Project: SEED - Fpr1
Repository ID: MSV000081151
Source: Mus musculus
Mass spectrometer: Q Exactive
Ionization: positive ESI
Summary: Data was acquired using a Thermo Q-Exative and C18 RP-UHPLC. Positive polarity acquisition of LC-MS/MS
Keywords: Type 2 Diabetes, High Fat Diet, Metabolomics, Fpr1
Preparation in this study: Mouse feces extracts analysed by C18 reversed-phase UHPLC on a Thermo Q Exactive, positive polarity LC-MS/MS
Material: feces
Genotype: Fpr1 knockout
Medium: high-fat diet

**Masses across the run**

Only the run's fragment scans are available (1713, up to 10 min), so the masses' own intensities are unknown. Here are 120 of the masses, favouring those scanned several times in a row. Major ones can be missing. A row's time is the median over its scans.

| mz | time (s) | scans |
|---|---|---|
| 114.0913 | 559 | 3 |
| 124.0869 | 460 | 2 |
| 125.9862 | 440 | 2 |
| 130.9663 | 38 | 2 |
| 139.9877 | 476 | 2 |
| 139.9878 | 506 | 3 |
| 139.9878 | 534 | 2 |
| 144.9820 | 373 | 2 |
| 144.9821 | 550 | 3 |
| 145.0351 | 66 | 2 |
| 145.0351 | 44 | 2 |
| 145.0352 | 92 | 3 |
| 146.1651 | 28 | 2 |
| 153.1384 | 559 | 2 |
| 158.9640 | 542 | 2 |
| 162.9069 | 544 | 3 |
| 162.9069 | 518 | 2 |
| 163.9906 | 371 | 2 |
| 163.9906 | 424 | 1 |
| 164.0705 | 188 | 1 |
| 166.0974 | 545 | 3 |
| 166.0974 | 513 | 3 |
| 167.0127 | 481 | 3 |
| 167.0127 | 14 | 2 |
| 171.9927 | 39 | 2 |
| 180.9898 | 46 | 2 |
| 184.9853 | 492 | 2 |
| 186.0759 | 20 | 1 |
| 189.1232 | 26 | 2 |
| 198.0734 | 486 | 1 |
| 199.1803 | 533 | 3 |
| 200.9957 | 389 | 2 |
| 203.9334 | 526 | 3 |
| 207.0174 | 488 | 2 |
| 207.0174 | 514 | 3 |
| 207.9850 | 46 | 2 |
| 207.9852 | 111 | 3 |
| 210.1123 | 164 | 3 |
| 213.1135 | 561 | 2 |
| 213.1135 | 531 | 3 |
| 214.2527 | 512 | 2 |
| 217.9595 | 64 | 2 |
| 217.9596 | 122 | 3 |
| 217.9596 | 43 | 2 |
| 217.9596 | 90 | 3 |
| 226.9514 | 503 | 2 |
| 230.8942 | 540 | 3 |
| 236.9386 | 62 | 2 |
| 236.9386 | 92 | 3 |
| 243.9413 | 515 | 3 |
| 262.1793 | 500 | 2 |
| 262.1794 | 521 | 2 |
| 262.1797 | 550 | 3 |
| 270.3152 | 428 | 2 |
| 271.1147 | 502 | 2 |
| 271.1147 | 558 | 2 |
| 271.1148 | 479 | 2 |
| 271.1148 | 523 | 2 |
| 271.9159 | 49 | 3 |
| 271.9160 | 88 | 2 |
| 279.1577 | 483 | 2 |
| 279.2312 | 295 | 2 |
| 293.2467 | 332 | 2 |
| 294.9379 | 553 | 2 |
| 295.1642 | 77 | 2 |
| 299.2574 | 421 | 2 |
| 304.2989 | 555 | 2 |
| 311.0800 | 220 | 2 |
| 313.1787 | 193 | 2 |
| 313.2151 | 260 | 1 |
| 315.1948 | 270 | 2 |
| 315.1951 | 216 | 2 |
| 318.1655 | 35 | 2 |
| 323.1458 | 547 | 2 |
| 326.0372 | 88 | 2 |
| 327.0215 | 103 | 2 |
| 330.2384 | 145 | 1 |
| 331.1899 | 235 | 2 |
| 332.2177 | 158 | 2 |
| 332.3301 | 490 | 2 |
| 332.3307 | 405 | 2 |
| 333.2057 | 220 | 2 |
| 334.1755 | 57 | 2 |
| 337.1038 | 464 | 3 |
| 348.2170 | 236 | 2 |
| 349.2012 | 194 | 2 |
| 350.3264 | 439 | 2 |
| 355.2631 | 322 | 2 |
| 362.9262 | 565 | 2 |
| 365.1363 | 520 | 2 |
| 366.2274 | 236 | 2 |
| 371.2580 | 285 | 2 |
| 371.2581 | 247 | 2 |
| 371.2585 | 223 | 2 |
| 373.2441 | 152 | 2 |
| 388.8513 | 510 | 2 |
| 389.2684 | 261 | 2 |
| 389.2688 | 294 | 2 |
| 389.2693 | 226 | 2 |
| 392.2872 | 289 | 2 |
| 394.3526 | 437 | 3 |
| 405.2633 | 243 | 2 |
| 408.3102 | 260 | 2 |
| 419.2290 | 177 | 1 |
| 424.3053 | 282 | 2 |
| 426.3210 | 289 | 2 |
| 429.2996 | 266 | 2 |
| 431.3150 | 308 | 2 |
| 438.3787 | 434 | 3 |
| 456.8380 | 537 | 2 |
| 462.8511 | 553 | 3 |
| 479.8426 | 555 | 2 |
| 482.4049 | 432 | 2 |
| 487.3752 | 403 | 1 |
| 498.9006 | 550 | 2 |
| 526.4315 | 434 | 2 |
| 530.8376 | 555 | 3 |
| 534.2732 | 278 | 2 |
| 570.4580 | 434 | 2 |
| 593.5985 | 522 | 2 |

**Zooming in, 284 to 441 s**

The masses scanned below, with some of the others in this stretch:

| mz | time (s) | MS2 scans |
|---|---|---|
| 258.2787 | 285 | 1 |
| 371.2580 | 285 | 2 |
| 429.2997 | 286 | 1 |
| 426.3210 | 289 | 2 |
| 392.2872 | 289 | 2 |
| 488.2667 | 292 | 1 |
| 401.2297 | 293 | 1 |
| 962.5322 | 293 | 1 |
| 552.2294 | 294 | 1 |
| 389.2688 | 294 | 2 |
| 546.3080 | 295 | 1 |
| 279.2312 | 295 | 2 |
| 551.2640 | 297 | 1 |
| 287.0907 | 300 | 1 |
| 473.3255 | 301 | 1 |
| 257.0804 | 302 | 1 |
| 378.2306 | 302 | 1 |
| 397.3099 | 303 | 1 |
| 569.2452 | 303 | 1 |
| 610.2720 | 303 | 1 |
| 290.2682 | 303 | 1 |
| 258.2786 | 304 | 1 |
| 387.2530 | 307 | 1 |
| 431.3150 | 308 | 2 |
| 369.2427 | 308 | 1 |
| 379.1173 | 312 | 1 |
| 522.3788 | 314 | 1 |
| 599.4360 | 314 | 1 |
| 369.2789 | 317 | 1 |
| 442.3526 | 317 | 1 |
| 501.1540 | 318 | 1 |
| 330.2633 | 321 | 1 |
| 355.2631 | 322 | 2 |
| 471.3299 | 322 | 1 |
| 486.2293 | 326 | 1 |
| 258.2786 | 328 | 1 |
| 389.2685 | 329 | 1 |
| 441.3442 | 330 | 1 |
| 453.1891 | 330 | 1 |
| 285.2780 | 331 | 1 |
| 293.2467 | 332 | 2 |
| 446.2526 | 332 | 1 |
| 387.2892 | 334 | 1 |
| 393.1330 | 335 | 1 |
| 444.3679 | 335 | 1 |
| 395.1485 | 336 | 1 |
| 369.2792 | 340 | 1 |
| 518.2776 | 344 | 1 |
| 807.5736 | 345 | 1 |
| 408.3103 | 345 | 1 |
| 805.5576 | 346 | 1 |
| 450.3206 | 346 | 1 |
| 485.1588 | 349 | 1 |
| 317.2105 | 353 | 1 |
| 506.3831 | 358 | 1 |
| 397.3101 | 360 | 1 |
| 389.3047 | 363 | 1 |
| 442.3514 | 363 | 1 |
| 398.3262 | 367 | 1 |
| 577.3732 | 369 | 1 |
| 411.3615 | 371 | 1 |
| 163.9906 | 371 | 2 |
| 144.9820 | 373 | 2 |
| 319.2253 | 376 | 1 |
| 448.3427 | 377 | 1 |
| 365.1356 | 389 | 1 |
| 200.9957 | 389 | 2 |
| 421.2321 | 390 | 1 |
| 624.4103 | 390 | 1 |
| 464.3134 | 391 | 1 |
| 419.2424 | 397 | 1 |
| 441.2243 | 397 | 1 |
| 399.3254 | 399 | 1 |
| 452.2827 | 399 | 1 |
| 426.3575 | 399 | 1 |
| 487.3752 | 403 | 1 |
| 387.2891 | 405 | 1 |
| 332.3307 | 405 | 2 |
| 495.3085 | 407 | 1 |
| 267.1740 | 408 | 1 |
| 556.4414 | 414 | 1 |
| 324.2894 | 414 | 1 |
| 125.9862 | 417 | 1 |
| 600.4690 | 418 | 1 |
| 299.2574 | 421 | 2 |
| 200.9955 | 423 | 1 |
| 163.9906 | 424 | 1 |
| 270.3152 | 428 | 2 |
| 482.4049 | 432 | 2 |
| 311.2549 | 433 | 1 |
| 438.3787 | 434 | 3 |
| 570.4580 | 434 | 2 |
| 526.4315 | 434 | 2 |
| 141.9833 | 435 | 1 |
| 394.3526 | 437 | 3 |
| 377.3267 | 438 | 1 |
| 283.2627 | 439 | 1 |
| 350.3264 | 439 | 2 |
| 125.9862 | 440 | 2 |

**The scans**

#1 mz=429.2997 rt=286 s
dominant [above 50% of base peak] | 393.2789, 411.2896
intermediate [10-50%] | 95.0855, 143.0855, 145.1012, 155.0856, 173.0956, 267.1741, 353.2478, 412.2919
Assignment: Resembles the [M+H-2H2O]+ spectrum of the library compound (CC(CCCC(C)C1CCC2C3C(O)CC4CC(O)C(O)CC4(C)C3CC(O)C12C)C(=O)O, m/z 431.3156); the precursor differs by -H2. That gives C27H41O4+. Treat the relationship as a lead only.
Fragment ions: m/z 95.0855 C7H11+ | m/z 143.0855 C11H11+ | m/z 145.1012 C11H13+ | m/z 155.0856 C12H11+ | m/z 267.1741 C19H23O+ | m/z 353.2478 C24H33O2+ (C3H8O2 lost) | m/z 393.2789 C27H37O2+ (2 H2O lost) | m/z 411.2896 C27H39O3+ (H2O lost)

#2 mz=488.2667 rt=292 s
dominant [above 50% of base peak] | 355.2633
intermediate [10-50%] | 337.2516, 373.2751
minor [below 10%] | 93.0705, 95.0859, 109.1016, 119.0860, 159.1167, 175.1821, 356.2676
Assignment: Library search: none. No formula scored well. Low-mass fragments fit 159.1167 C12H15+, 119.0860 C9H11+, 109.1016 C8H13+, 95.0859 C7H11+, 93.0705 C7H9+.

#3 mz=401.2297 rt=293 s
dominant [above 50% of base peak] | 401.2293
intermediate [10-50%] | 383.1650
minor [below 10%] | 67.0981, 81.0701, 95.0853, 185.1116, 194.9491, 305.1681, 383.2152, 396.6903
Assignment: Best ion formula, uncertain: C22H34NaO5+.

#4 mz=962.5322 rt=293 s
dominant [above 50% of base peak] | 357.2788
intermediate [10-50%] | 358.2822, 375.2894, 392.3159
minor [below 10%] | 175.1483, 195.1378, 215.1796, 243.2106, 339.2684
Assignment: [2M+NH4]+ of C24H40O7S; a weak lead is CC(CCC(=O)O)C1CCC2C3CCC4CC(OS(=O)(=O)O)CCC4(C)C3CC(O)C12C or something close to it. This ion alone may not settle the call.
Fragment ions: m/z 175.1483 C13H19+ | m/z 195.1378 C12H19O2+ | m/z 215.1796 C16H23+ | m/z 339.2684 C24H35O+ | m/z 357.2788 C24H37O2+ | m/z 375.2894 C24H39O3+ | m/z 392.3159 C24H42NO3+

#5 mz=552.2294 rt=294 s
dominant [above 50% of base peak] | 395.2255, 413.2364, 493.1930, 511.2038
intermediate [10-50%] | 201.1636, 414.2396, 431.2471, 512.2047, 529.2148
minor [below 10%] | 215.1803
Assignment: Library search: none. No formula scored well.

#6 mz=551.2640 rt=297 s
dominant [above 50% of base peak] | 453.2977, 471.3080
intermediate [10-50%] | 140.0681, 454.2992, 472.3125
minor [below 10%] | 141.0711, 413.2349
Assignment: C27H44NaO8S+; most likely C27H44O8S as [M+Na]+. No structure assigned. Class: Steroids and steroid derivatives.
Fragment ions: m/z 453.2977 C27H42NaO4+ (H2O4S lost) | m/z 471.3080 C27H44NaO5+ (SO3 lost)

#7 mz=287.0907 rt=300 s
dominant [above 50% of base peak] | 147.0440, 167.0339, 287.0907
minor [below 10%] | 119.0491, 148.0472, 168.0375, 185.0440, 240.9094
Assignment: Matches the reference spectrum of Sakuranetin. Formula C16H14O5, ion [M+H]+, structure COc1cc(O)c2c(c1)OC(c1ccc(O)cc1)CC2=O. Belongs to Phenylpropanoids and polyketides > Flavonoids.
Fragment ions: m/z 119.0491 C8H7O+ | m/z 147.0440 C9H7O2+ | m/z 167.0339 C8H7O4+ | m/z 287.0907 precursor

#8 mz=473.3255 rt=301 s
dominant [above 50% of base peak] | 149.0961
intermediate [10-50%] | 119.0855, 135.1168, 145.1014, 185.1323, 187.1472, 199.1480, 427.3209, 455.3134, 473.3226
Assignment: C29H45O5+; most likely C29H44O5 as [M+H]+. No structure assigned.
Fragment ions: m/z 119.0855 C9H11+ | m/z 135.1168 C10H15+ | m/z 145.1014 C11H13+ | m/z 149.0961 C10H13O+ | m/z 185.1323 C14H17+ | m/z 187.1472 C14H19+ | m/z 199.1480 C15H19+ | m/z 427.3209 C28H43O3+ (CH2O2 lost) | m/z 473.3226 precursor

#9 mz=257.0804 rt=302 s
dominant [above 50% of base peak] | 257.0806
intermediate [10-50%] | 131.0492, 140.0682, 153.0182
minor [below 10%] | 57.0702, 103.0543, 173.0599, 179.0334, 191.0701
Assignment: C15H13O4+; most likely C15H12O4 as [M+H]+. No structure assigned.
Fragment ions: m/z 131.0492 C9H7O+ | m/z 153.0182 C7H5O4+ | m/z 179.0334 C9H7O4+ (C6H6 lost) | m/z 257.0806 precursor
Ranked candidates for C15H12O4 [M+H]+: O=C1CC(=C2C=CCC=C2)Oc2cc(O)cc(O)c21 (in silico) (12%) | O=C1C=C(O)CC(=O)C1=C(O)C=Cc1ccccc1 (in silico) (8%) | other (80%)

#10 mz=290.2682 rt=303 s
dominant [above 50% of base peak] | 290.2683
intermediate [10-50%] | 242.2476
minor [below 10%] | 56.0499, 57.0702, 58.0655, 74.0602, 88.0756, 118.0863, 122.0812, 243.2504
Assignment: Ion formula C16H36NO3+; adduct and structure open. Class: Organonitrogen compounds.
Fragment ions: m/z 56.0499 C3H6N+ | m/z 57.0702 C4H9+ | m/z 58.0655 C3H8N+ | m/z 74.0602 C3H8NO+ | m/z 88.0756 C4H10NO+ | m/z 118.0863 C5H12NO2+ | m/z 122.0812 C4H12NO3+ | m/z 242.2476 C15H32NO+ (CH4O2 lost) | m/z 290.2683 precursor

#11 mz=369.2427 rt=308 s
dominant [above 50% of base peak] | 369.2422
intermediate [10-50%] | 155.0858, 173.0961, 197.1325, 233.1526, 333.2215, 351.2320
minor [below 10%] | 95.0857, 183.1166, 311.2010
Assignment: Precursor ion composition C24H33O3+; no structure assigned.
Fragment ions: m/z 95.0857 C7H11+ | m/z 155.0858 C12H11+ | m/z 173.0961 C12H13O+ | m/z 183.1166 C14H15+ | m/z 197.1325 C15H17+ | m/z 233.1526 C15H21O2+ | m/z 311.2010 C21H27O2+ (C3H6O lost) | m/z 333.2215 C24H29O+ (2 H2O lost) | m/z 351.2320 C24H31O2+ (H2O lost) | m/z 369.2422 precursor

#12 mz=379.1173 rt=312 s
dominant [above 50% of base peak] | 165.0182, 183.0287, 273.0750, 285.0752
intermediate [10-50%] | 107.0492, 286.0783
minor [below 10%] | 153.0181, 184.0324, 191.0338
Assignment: Ion formula C22H19O6+; adduct and structure open. Class: Diarylheptanoids.
Fragment ions: m/z 107.0492 C7H7O+ | m/z 153.0181 C7H5O4+ | m/z 165.0182 C8H5O4+ | m/z 183.0287 C8H7O5+ | m/z 191.0338 C10H7O4+ | m/z 273.0750 C15H13O5+ | m/z 285.0752 C16H13O5+ (C6H6O lost)

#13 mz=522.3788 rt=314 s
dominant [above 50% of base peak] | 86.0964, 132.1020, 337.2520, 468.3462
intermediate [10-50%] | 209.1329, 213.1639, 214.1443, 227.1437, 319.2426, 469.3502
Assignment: Leucocholic acid, CC(C)CC(NC(=O)CCC(C)C1CCC2C3C(O)CC4CC(O)CCC4(C)C3CC(O)C12C)C(=O)O or a close isomer (C30H51NO6, [M+H]+). Class: Steroids and steroid derivatives.
Fragment ions: m/z 86.0964 C5H12N+ | m/z 132.1020 C6H14NO2+ | m/z 209.1329 C16H17+ | m/z 213.1639 C16H21+ | m/z 214.1443 C11H20NO3+ | m/z 227.1437 C16H19O+ | m/z 468.3462 C30H46NO3+ (3 H2O lost)
Ranked candidates for C30H51NO6 [M+H]+: Leucocholic acid, CC(C)CC(NC(=O)CCC(C)C1CCC2C3C(O)CC4CC(O)CCC4(C)C3CC(O)C12C)C(=O)O (8%) | Ile-CA, CCC(C)C(NC(=O)CCC(C)C1CCC2C3C(O)CC4CC(O)CCC4(C)C3CC(O)C12C)C(=O)O (6%) | CC(CCC(=O)NCCCCCC(=O)O)C1CCC2C3C(O)CC4CC(O)CCC4(C)C3CC(O)C12C (6%) | CCC(C)C(NC(=O)CCC(C)C1CCC2C3CC(O)C4CC(O)CCC4(C)C3CC(O)C12C)C(=O)O (3%) | COC(=O)C(NC(=O)CCC(C)C1CCC2C3C(O)CC4CC(O)CCC4(C)C3CC(O)C12C)C(C)C (3%) | other (74%)

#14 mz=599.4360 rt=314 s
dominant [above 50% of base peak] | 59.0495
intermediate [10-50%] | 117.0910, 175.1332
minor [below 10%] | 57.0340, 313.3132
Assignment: Putatively PPG (10) (C30H62O11, [M+H]+): CC(O)COC(C)COC(C)COC(C)COC(C)COC(C)COC(C)COC(C)COC(C)COC(C)CO. Class: Organic oxygen compounds / Organooxygen compounds.
Fragment ions: m/z 57.0340 C3H5O+ | m/z 59.0495 C3H7O+ | m/z 117.0910 C6H13O2+ | m/z 175.1332 C9H19O3+

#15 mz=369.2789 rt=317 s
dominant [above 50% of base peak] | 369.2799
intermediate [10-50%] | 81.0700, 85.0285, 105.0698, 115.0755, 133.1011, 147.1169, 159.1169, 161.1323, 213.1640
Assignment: Ion formula C25H37O2+; adduct and structure open. Class: Steroids and steroid derivatives.
Fragment ions: m/z 81.0700 C6H9+ | m/z 85.0285 C4H5O2+ | m/z 105.0698 C8H9+ | m/z 115.0755 C6H11O2+ | m/z 133.1011 C10H13+ | m/z 147.1169 C11H15+ | m/z 159.1169 C12H15+ | m/z 161.1323 C12H17+ | m/z 213.1640 C16H21+ | m/z 369.2799 precursor

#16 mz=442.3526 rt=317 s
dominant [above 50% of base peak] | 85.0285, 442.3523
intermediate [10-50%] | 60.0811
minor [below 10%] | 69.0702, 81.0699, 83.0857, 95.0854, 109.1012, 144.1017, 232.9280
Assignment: acylcarnitine; CAR 18:1;O; C25H47NO5; [M+H]+.
Fragment ions: m/z 60.0811 C3H10N+ | m/z 69.0702 C5H9+ | m/z 81.0699 C6H9+ | m/z 83.0857 C6H11+ | m/z 85.0285 C4H5O2+ | m/z 95.0854 C7H11+ | m/z 109.1012 C8H13+ | m/z 144.1017 C7H14NO2+ | m/z 442.3523 precursor

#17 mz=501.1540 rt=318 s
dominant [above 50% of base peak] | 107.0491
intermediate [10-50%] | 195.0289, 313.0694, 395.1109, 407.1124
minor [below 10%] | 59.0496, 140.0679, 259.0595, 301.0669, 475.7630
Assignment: C29H25O8+; most likely C29H24O8 as [M+H]+. No structure assigned. Class: Diarylheptanoids.
Fragment ions: m/z 59.0496 C3H7O+ | m/z 107.0491 C7H7O+ | m/z 195.0289 C9H7O5+ | m/z 259.0595 C14H11O5+ | m/z 313.0694 C17H13O6+ | m/z 395.1109 C22H19O7+ | m/z 407.1124 C23H19O7+ (C6H6O lost)
Ranked candidates for C29H24O8 [M+H]+: gericudranin D, O=C1c2c(O)c(Cc3ccc(O)cc3)c(O)c(Cc3ccc(O)cc3)c2OC(c2ccc(O)cc2)C1O (13%) | other (87%)

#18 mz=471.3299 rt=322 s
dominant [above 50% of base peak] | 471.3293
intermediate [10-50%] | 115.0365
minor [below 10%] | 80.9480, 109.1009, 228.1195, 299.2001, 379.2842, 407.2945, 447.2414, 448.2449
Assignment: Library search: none. No formula scored well. Low-mass fragments fit 109.1009 C8H13+.

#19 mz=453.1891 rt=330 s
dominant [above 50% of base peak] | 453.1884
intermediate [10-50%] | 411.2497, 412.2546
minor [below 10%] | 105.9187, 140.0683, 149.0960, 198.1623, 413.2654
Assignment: Best ion formula, uncertain: C24H30NaO7+. This ion alone may not settle the call.

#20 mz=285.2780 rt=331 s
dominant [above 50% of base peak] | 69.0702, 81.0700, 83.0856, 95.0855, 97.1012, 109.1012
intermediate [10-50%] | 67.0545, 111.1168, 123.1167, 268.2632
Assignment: Ion formula C18H37O2+; adduct and structure open. Class: Fatty Acyls.
Fragment ions: m/z 67.0545 C5H7+ | m/z 69.0702 C5H9+ | m/z 81.0700 C6H9+ | m/z 83.0856 C6H11+ | m/z 95.0855 C7H11+ | m/z 97.1012 C7H13+ | m/z 109.1012 C8H13+ | m/z 111.1168 C8H15+ | m/z 123.1167 C9H15+

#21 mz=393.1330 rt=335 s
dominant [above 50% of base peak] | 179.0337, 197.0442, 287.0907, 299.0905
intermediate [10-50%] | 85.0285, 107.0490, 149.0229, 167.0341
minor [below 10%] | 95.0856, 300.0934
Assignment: Level 3: related to the [M+H]+ ion of 2',4'-dihydroxy-3'-(2-hydroxy benzyl)-6'-methoxy chalcone, COc1cc(O)c(Cc2ccccc2O)c(O)c1C(=O)C=Cc1ccccc1, with +O (+15.9949 Da). That gives C23H20O6 ([M+H]+). The scaffold is a hypothesis.
Fragment ions: m/z 107.0490 C7H7O+ | m/z 149.0229 C8H5O3+ | m/z 167.0341 C8H7O4+ | m/z 179.0337 C9H7O4+ | m/z 197.0442 C9H9O5+ | m/z 287.0907 C16H15O5+ | m/z 299.0905 C17H15O5+ (C6H6O lost)

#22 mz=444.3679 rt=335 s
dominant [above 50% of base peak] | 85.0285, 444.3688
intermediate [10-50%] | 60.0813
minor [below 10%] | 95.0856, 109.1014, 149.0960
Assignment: Fragments are those of a acylcarnitine. Mass fits CAR 18:0;O, C25H49NO5, as [M+H]+.
Fragment ions: m/z 60.0813 C3H10N+ | m/z 85.0285 C4H5O2+ | m/z 95.0856 C7H11+ | m/z 109.1014 C8H13+ | m/z 149.0960 C10H13O+ | m/z 444.3688 precursor

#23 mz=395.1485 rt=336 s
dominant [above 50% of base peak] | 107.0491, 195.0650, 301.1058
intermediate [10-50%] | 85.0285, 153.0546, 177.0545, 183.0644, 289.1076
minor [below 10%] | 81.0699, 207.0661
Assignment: C23H23O6+; most likely C23H22O6 as [M+H]+. No structure assigned. Class: Diarylheptanoids.
Fragment ions: m/z 81.0699 C6H9+ | m/z 85.0285 C4H5O2+ | m/z 107.0491 C7H7O+ | m/z 153.0546 C8H9O3+ | m/z 177.0545 C10H9O3+ | m/z 183.0644 C9H11O4+ | m/z 195.0650 C10H11O4+ | m/z 207.0661 C11H11O4+ | m/z 289.1076 C16H17O5+ | m/z 301.1058 C17H17O5+ (C6H6O lost)
Ranked candidates for C23H22O6 [M+H]+: COc1cc(O)c(Cc2ccccc2O)c(O)c1C(=O)CCc1ccc(O)cc1 (47%) | other (53%)

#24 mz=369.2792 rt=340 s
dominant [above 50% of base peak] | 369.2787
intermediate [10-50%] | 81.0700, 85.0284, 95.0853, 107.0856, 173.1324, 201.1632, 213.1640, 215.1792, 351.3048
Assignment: C25H37O2+; most likely C25H40O4 as [M+H-2H2O]+. No structure assigned. Class: Steroids and steroid derivatives.
Fragment ions: m/z 81.0700 C6H9+ | m/z 85.0284 C4H5O2+ | m/z 95.0853 C7H11+ | m/z 107.0856 C8H11+ | m/z 173.1324 C13H17+ | m/z 201.1632 C15H21+ | m/z 213.1640 C16H21+ | m/z 215.1792 C16H23+ | m/z 369.2787 precursor

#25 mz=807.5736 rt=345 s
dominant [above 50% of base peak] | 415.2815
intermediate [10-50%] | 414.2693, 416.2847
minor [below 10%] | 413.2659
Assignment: Ion formula C48H80NaO8+; adduct and structure open. Class: Steroids and steroid derivatives.
Fragment ions: m/z 413.2659 C24H38NaO4+ | m/z 415.2815 C24H40NaO4+

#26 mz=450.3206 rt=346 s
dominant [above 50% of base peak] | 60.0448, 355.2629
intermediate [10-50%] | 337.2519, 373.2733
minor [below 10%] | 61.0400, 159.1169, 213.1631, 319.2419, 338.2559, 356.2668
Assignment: Best ion formula, uncertain: C26H44NO5+. Class: Steroids and steroid derivatives.
Fragment ions: m/z 159.1169 C12H15+ | m/z 213.1631 C16H21+ | m/z 319.2419 C24H31+ | m/z 337.2519 C24H33O+ | m/z 355.2629 C24H35O2+ | m/z 373.2733 C24H37O3+ (C2H7NO2 lost)

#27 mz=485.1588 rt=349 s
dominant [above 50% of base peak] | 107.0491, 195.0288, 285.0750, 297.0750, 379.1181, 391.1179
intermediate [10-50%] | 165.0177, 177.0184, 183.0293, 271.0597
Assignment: C29H25O7+; most likely C29H24O7 as [M+H]+. No structure assigned. Class: Diarylheptanoids.
Fragment ions: m/z 107.0491 C7H7O+ | m/z 165.0177 C8H5O4+ | m/z 177.0184 C9H5O4+ | m/z 183.0293 C8H7O5+ | m/z 195.0288 C9H7O5+ | m/z 271.0597 C15H11O5+ | m/z 285.0750 C16H13O5+ | m/z 297.0750 C17H13O5+ | m/z 379.1181 C22H19O6+ | m/z 391.1179 C23H19O6+ (C6H6O lost)

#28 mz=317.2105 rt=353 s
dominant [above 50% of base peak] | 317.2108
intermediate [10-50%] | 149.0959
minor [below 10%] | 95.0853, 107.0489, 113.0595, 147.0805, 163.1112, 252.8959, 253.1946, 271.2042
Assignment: Ion formula C20H29O3+; adduct and structure open.
Fragment ions: m/z 95.0853 C7H11+ | m/z 107.0489 C7H7O+ | m/z 113.0595 C6H9O2+ | m/z 147.0805 C10H11O+ | m/z 149.0959 C10H13O+ | m/z 163.1112 C11H15O+ | m/z 253.1946 C19H25+ (CH2O2 + H2O lost) | m/z 317.2108 precursor

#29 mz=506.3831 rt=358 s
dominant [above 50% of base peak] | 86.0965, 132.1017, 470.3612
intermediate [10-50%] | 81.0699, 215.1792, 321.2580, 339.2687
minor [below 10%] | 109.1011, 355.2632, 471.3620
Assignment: C30H52NO5+; most likely C30H51NO5 as [M+H]+. No structure assigned. Class: Steroids and steroid derivatives.
Fragment ions: m/z 81.0699 C6H9+ | m/z 86.0965 C5H12N+ | m/z 109.1011 C8H13+ | m/z 132.1017 C6H14NO2+ | m/z 215.1792 C16H23+ | m/z 470.3612 C30H48NO3+ (2 H2O lost)
Ranked candidates for C30H51NO5 [M+H]+: leucinodeoxycholic acid, CC(C)CC(NC(=O)CCC(C)C1CCC2C3CCC4CC(O)CCC4(C)C3CC(O)C12C)C(=O)O (49%) | Ile-DCA, CCC(C)C(NC(=O)CCC(C)C1CCC2C3CCC4CC(O)CCC4(C)C3CC(O)C12C)C(=O)O (11%) | Leucine conjugated chenodeoxycholic acid, CC(C)CC(NC(=O)CCC(C)C1CCC2C3C(O)CC4CC(O)CCC4(C)C3CCC12C)C(=O)O (3%) | other (37%)

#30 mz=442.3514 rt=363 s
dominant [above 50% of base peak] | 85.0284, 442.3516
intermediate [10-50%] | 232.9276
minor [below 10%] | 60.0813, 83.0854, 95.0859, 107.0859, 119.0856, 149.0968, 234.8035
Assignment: CAR 18:1;O, C25H47NO5, [M+H]+; acylcarnitine by its class-specific fragments.
Fragment ions: m/z 60.0813 C3H10N+ | m/z 83.0854 C6H11+ | m/z 85.0284 C4H5O2+ | m/z 95.0859 C7H11+ | m/z 107.0859 C8H11+ | m/z 119.0856 C9H11+ | m/z 149.0968 C10H13O+ | m/z 442.3516 precursor

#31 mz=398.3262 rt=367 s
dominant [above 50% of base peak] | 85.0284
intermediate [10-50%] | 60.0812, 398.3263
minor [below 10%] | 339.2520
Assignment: Fragments are those of a acylcarnitine. Mass fits CAR 16:1, C23H43NO4, as [M+H]+.
Fragment ions: m/z 60.0812 C3H10N+ | m/z 85.0284 C4H5O2+ | m/z 398.3263 precursor

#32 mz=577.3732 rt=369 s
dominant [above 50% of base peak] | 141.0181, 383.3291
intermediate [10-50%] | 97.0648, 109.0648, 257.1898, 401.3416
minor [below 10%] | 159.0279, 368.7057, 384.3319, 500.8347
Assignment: C33H53O8+; most likely C33H52O8 as [M+H]+. No structure assigned. Class: Steroids and steroid derivatives.
Fragment ions: m/z 97.0648 C6H9O+ | m/z 109.0648 C7H9O+ | m/z 141.0181 C6H5O4+ | m/z 159.0279 C6H7O5+ | m/z 257.1898 C18H25O+ | m/z 401.3416 C27H45O2+
Ranked candidates for C33H52O8 [M+H]+: CC(C)CCCC(C)C1C(OC2OC(C(=O)O)C(O)C(O)C2O)CC2C3CCC4=CC(=O)CCC4(C)C3CCC21C (in silico) (5%) | CC(CCCC(C)C1CCC2C3CCC4=CC(=O)CCC4(C)C3CCC12C)COC1OC(C(=O)O)C(O)C(O)C1O (in silico) (3%) | CC(C)CCC(OC1OC(C(=O)O)C(O)C(O)C1O)C(C)C1CCC2C3CCC4=CC(=O)CCC4(C)C3CCC12C (in silico) (3%) | other (89%)

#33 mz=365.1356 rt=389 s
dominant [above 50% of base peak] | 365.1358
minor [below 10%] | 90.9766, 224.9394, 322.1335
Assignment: Ion formula C20H22NaO5+; adduct and structure open. This ion alone may not settle the call.

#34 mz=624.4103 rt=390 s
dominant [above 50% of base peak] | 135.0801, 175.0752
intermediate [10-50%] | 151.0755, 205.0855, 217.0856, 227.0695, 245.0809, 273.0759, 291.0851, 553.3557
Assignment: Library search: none. No formula scored well. Low-mass fragments fit 151.0755 C9H11O2+, 135.0801 C9H11O+.

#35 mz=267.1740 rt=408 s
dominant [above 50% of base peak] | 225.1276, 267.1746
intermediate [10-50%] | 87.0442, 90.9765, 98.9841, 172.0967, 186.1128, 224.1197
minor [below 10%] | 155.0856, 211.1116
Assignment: Best ion formula, uncertain: C19H23O+.

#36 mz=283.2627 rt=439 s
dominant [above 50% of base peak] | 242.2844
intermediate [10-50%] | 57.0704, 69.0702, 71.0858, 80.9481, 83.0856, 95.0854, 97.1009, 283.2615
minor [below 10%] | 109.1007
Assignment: C18H35O2+; most likely C18H34O2 as [M+H]+. No structure assigned.
Fragment ions: m/z 57.0704 C4H9+ | m/z 69.0702 C5H9+ | m/z 71.0858 C5H11+ | m/z 83.0856 C6H11+ | m/z 95.0854 C7H11+ | m/z 97.1009 C7H13+ | m/z 109.1007 C8H13+ | m/z 283.2615 precursor

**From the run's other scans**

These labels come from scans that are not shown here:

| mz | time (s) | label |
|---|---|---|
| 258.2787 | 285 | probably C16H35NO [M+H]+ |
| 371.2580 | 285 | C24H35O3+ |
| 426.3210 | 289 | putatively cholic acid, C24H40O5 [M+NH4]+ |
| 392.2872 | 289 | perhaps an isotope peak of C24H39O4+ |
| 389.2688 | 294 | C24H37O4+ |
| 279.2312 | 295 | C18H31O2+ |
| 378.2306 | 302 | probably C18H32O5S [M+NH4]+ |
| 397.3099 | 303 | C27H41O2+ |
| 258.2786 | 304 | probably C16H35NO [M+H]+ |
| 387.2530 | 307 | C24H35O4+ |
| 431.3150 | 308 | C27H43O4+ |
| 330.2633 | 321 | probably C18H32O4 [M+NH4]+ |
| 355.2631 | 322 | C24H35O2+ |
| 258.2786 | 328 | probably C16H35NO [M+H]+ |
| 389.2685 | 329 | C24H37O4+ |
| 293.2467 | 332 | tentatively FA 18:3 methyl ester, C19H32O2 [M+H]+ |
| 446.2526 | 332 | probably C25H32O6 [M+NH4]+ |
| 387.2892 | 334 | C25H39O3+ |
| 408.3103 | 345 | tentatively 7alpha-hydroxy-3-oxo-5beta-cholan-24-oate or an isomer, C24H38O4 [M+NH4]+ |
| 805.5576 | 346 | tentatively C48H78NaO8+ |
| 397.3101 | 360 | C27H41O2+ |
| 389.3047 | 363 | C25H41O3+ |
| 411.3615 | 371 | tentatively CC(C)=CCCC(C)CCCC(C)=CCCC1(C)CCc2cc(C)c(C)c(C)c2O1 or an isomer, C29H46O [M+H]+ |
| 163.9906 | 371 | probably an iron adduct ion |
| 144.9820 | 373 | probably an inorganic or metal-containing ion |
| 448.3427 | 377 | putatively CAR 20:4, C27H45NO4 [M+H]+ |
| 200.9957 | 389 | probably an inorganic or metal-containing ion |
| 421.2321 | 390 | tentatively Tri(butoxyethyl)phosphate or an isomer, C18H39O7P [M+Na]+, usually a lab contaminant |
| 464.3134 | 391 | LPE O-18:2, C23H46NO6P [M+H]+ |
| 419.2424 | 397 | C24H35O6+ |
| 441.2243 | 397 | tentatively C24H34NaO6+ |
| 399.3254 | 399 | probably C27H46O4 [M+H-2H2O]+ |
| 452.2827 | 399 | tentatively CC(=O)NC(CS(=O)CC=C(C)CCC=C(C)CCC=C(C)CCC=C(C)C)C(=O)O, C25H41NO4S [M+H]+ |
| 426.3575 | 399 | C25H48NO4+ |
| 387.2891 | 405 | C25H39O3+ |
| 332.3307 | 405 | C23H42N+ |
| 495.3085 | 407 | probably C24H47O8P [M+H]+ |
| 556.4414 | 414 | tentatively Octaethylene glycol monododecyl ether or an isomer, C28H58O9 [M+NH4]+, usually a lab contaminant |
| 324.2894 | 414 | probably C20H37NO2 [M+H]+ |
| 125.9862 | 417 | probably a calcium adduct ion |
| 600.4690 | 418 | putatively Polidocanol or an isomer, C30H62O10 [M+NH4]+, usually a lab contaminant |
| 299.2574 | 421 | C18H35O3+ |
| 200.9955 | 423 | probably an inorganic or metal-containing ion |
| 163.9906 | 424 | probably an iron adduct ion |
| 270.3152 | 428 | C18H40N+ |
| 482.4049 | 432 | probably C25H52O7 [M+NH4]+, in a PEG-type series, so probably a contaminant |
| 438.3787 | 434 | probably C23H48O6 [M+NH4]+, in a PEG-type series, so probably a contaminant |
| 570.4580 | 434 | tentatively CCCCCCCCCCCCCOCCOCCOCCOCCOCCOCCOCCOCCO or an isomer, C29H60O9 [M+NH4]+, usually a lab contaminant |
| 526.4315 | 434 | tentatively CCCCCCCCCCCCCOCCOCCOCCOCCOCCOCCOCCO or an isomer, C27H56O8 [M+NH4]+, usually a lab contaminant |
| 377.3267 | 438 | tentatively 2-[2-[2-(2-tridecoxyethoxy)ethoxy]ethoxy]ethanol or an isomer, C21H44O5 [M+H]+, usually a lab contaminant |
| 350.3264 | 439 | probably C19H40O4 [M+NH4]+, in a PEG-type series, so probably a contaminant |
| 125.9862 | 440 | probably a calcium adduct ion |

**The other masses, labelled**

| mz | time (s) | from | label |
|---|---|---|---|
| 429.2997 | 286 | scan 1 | C27H41O4+ |
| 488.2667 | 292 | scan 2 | not assigned |
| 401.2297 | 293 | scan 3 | tentatively C22H34NaO5+ |
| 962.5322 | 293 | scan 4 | tentatively CC(CCC(=O)O)C1CCC2C3CCC4CC(OS(=O)(=O)O)CCC4(C)C3CC(O)C12C or an isomer, C24H40O7S [2M+NH4]+ |
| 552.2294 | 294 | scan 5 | not assigned |
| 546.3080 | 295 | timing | probably [M+NH4]+ of the molecule that gives 551.2640 (C27H44O8S) |
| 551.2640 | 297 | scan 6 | probably C27H44O8S [M+Na]+ |
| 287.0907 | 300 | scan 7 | putatively Sakuranetin, C16H14O5 [M+H]+ |
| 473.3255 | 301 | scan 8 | probably C29H44O5 [M+H]+ |
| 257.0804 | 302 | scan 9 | probably C15H12O4 [M+H]+ |
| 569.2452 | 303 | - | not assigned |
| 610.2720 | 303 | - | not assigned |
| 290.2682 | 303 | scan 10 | C16H36NO3+ |
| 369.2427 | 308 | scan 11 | C24H33O3+ |
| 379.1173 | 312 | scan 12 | C22H19O6+ |
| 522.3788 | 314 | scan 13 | Leucocholic acid or an isomer, C30H51NO6 [M+H]+ |
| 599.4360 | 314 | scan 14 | putatively PPG (10), C30H62O11 [M+H]+, usually a lab contaminant |
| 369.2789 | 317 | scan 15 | C25H37O2+ |
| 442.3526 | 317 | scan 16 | CAR 18:1;O, C25H47NO5 [M+H]+ |
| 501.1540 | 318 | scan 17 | probably C29H24O8 [M+H]+ |
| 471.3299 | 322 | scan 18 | not assigned |
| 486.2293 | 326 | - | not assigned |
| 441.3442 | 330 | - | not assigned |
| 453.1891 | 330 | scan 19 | tentatively C24H30NaO7+ |
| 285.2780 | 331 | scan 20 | C18H37O2+ |
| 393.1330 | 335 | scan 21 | probably C23H20O6 [M+H]+ |
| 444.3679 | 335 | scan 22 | CAR 18:0;O, C25H49NO5 [M+H]+ |
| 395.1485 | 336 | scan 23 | probably C23H22O6 [M+H]+ |
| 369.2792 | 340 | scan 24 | probably C25H40O4 [M+H-2H2O]+ |
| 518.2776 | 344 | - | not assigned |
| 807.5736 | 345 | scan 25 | C48H80NaO8+ |
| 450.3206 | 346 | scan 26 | tentatively C26H44NO5+ |
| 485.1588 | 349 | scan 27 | probably C29H24O7 [M+H]+ |
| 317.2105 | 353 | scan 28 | C20H29O3+ |
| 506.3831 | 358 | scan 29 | probably C30H51NO5 [M+H]+ |
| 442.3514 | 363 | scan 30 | CAR 18:1;O, C25H47NO5 [M+H]+ |
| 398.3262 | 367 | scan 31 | CAR 16:1, C23H43NO4 [M+H]+ |
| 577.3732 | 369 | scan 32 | probably C33H52O8 [M+H]+ |
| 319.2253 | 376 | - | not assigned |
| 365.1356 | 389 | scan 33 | probably C20H22NaO5+ |
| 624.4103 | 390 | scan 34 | not assigned |
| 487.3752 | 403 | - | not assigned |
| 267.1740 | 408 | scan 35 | tentatively C19H23O+ |
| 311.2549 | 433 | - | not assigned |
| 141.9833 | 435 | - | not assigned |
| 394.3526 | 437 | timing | probably [M+NH4]+ of the molecule that gives 377.3267 (C21H44O5), usually a lab contaminant |
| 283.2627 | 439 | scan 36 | probably C18H34O2 [M+H]+ |

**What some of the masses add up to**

- At 297 s, 2 masses probably come from one molecule, C27H44O8S: 551.2640 [M+Na]+ and 546.3080 [M+NH4]+.
- At 438 s, 2 masses probably come from one molecule, tentatively 2-[2-[2-(2-tridecoxyethoxy)ethoxy]ethoxy]ethanol or an isomer (C21H44O5), usually a lab contaminant: 377.3267 [M+H]+ and 394.3526 [M+NH4]+.